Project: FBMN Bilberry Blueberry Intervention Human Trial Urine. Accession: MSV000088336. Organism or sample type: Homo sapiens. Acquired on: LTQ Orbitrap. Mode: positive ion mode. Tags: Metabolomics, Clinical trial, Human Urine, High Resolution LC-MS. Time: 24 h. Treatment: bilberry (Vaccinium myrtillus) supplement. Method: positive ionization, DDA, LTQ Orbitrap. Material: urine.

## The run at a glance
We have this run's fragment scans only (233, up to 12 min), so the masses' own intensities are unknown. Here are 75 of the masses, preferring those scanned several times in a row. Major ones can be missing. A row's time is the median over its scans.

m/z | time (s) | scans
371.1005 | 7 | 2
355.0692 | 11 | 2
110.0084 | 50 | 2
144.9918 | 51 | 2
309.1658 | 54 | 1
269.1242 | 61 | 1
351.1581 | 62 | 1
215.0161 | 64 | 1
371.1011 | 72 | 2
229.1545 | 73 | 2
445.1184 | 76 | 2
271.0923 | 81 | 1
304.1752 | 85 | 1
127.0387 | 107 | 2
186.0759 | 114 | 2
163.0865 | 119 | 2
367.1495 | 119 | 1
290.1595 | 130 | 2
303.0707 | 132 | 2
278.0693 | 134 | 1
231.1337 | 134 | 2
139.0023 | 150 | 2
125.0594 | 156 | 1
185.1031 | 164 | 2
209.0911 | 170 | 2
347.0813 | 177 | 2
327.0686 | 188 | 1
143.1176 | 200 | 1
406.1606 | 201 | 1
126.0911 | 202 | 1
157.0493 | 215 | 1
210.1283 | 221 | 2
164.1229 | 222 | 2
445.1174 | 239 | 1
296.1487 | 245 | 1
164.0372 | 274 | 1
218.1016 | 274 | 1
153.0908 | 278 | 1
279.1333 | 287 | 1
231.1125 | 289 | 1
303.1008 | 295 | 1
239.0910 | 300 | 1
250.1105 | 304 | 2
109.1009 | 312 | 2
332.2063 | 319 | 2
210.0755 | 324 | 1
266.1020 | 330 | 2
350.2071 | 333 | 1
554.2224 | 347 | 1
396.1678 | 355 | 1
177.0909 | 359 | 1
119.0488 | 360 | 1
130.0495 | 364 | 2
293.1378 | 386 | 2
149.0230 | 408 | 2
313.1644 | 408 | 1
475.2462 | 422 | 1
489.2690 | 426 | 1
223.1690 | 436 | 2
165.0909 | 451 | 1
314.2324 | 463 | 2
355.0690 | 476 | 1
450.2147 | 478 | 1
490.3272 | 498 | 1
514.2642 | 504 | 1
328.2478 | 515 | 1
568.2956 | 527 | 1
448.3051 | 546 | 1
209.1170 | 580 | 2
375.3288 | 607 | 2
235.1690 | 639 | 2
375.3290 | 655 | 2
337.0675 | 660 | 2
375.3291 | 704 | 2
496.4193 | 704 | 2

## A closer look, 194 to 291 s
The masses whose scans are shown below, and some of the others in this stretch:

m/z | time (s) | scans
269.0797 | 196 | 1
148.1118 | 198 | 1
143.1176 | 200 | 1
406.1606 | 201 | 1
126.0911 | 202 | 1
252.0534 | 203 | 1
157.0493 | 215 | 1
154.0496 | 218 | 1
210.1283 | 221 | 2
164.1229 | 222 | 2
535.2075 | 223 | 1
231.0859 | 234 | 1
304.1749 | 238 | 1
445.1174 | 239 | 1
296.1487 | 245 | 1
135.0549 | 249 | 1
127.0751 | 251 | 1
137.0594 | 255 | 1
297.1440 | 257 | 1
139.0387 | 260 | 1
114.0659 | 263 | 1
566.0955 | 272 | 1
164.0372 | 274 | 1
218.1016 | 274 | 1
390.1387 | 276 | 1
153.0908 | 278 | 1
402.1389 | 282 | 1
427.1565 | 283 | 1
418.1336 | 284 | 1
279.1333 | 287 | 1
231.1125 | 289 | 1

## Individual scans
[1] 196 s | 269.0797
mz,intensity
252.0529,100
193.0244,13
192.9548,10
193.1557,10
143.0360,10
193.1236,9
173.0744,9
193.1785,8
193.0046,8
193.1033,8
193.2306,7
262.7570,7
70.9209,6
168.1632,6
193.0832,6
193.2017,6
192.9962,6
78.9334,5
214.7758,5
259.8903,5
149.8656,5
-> Mass differences fit NH3 to 252.0529. Ranked ion formulas (unconfirmed): C8H17N2O6S+ 0.10. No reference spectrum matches.

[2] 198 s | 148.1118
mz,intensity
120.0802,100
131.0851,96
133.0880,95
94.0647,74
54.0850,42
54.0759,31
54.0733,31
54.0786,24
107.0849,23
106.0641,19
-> Composition C10H14N+; not identified further.

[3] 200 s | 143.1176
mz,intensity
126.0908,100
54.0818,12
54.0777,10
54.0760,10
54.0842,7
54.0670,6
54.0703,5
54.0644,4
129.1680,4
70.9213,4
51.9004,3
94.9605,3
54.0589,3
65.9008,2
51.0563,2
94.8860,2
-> Likely formula C7H14N2O ([M+H]+, ion C7H15N2O+).

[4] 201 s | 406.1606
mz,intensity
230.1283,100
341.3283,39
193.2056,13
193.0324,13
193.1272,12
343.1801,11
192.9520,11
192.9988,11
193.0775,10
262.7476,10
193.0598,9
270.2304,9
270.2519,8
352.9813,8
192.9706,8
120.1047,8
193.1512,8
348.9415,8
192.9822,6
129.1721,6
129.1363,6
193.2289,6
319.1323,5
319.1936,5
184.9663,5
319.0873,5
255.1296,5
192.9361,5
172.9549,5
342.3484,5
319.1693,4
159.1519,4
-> Mass differences fit C6H8O6 to 230.1283. Ion formula probably C19H24N3O7+.

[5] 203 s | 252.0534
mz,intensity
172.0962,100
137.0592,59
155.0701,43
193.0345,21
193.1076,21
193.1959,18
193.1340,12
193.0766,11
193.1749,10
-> Mass differences fit SO3 to 172.0962. Ion formula probably C8H14NO6S+.
Possible structures for C8H10O6S [M+NH4]+ (probability):
  0.14 Hydroxy Tyrosol 4-Sulfate, O=S(=O)(O)Oc1ccc(CCO)cc1O
  0.06 Hydroxytyrosol 3'-sulfate, O=S(=O)(O)Oc1cc(CCO)ccc1O
  0.80 none of these

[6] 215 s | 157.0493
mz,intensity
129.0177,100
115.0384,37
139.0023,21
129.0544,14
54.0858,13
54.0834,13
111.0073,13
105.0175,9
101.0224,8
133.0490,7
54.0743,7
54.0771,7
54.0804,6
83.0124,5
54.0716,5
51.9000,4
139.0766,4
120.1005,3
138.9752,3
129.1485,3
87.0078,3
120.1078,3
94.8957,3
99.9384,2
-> Mass differences fit CO to 129.0544, C2H4 to 129.0177, C2H2O to 115.0384, C2H6O to 111.0073. Likely formula C7H8O4 ([M+H]+, ion C7H9O4+).

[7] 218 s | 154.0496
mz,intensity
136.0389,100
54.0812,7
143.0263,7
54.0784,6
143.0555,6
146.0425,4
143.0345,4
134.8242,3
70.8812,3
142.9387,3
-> Likely formula C7H7NO3 ([M+H]+, ion C7H8NO3+).
Possible structures for C7H7NO3 [M+H]+ (probability):
  0.24 4-aminosalicylic acid, Nc1ccc(C(=O)O)c(O)c1
  0.05 3-Hydroxyanthranilic acid, Nc1c(O)cccc1C(=O)O
  0.71 none of these

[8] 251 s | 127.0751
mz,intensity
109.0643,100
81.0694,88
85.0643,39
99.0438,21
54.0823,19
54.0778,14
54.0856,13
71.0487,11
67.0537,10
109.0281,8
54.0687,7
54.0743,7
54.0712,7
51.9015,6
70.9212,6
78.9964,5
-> Likely formula C7H10O2 ([M+H]+, ion C7H11O2+).

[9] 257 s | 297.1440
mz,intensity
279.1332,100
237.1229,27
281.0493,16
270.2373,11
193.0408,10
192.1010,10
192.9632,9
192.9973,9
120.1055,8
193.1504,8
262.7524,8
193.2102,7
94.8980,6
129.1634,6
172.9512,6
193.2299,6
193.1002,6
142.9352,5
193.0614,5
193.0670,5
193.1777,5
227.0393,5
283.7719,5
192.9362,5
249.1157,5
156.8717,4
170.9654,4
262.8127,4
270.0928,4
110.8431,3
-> Mass differences fit H2O to 279.1332, C2H4O2 to 237.1229. Likely formula C14H20N2O5 ([M+H]+, ion C14H21N2O5+).

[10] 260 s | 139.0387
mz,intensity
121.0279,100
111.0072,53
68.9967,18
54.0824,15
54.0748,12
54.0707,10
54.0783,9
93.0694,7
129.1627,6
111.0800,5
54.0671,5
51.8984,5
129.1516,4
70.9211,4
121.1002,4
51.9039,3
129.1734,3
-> Mass differences fit H2O to 121.0279, C2H4 to 111.0072. Fragments: 121.0279 C7H5O2+, 111.0072 C5H3O3+, 68.9967 C3HO2+. Likely formula C7H6O3 ([M+H]+, ion C7H7O3+).
Possible structures for C7H6O3 [M+H]+ (probability):
  0.34 Salicylic acid, O=C(O)c1ccccc1O
  0.66 none of these

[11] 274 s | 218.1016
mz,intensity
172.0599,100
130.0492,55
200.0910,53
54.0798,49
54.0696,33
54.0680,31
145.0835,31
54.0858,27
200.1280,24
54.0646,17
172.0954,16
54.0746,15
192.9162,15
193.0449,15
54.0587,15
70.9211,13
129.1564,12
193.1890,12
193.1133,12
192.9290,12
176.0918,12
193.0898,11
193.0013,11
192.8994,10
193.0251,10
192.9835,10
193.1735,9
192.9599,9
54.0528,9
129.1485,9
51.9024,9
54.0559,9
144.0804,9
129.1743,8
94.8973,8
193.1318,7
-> Mass differences fit H2O to 200.0910, C2H2O to 176.0918, CH2O2 to 172.0954, C2H6O to 172.0599. Ion formula probably C9H16NO5+. Some main peaks are unassigned, so the spectrum may be mixed.

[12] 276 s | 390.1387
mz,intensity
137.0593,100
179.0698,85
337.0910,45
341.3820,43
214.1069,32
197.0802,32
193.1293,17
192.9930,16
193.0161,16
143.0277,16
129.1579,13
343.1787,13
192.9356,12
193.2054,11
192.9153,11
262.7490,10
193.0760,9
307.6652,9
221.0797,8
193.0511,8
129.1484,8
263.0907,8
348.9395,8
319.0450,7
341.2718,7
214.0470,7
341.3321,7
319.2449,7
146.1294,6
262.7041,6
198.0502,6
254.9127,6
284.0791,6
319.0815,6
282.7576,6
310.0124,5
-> Assigned ions: 179.0698 C10H11O3+, 137.0593 C8H9O2+. Composition C16H24NO10+; not identified further.

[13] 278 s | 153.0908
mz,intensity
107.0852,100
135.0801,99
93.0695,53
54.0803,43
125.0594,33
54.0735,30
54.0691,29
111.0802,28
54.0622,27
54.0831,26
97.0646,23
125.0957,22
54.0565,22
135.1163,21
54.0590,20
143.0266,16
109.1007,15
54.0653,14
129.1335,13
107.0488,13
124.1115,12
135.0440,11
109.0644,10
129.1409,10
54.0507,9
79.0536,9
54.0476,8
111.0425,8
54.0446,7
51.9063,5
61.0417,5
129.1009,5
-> Composition C9H13O2+; not identified further.
Possible structures for C9H12O2 [M+H]+ (probability):
  0.10 CC1=CC(=O)CC(C)(C)C1=O
  0.06 6,6-dimethylbicyclo[3.1.1]heptane-2,4-dione, CC1(C)C2CC1C(=O)CC2=O
  0.84 none of these

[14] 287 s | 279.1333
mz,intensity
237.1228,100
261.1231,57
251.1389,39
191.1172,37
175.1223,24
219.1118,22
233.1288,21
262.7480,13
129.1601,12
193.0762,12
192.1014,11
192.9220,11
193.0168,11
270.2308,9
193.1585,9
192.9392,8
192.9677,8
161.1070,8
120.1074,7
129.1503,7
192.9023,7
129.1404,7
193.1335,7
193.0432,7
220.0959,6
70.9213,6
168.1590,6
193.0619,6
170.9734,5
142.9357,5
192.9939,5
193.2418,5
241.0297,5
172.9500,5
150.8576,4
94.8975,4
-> Likely formula C14H18N2O4 ([M+H]+, ion C14H19N2O4+).

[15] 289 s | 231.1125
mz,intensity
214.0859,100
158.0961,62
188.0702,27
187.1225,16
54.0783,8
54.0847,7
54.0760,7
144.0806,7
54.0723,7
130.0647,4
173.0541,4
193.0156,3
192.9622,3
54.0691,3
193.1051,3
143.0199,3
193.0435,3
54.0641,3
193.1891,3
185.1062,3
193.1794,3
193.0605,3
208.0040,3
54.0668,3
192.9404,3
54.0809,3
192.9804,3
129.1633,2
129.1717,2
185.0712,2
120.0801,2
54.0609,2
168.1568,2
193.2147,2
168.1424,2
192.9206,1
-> Likely formula C13H14N2O2 ([M+H]+, ion C13H15N2O2+).
Possible structures for C13H14N2O2 [M+H]+ (probability):
  0.11 Tetrahydroharman-3-carboxylic acid, CC1NC(C(=O)O)Cc2c1[nH]c1ccccc21
  0.89 none of these

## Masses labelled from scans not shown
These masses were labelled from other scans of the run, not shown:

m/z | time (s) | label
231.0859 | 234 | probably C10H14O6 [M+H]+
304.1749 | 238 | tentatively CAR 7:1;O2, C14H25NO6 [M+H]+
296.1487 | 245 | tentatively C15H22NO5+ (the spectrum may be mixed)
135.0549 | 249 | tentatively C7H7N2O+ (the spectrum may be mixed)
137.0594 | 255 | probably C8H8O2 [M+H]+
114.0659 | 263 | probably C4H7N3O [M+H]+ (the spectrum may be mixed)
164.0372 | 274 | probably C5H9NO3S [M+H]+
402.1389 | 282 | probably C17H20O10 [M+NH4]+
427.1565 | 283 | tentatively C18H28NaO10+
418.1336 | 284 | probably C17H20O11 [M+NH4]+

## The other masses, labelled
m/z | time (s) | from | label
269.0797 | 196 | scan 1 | not assigned
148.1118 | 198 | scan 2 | C10H14N+
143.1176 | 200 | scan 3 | probably C7H14N2O [M+H]+
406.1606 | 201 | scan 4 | tentatively C19H24N3O7+
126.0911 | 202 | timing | probably [M+H-NH3]+ of the molecule that gives 143.1176 (C7H14N2O)
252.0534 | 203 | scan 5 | tentatively C8H14NO6S+
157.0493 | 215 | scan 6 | probably C7H8O4 [M+H]+
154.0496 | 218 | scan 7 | probably C7H7NO3 [M+H]+
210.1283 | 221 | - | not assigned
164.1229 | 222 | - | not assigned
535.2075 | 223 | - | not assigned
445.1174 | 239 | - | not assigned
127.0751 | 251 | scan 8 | probably C7H10O2 [M+H]+
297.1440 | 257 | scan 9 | probably C14H20N2O5 [M+H]+
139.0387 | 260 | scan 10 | probably C7H6O3 [M+H]+
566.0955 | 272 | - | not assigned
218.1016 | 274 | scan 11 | tentatively C9H16NO5+ (the spectrum may be mixed)
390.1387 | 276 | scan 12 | C16H24NO10+
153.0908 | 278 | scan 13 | C9H13O2+
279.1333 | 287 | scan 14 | probably C14H18N2O4 [M+H]+
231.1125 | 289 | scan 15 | probably C13H14N2O2 [M+H]+

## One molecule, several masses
- At 200 s, 2 masses probably come from one molecule, C7H14N2O: 143.1176 [M+H]+ and 126.0911 [M+H-NH3]+.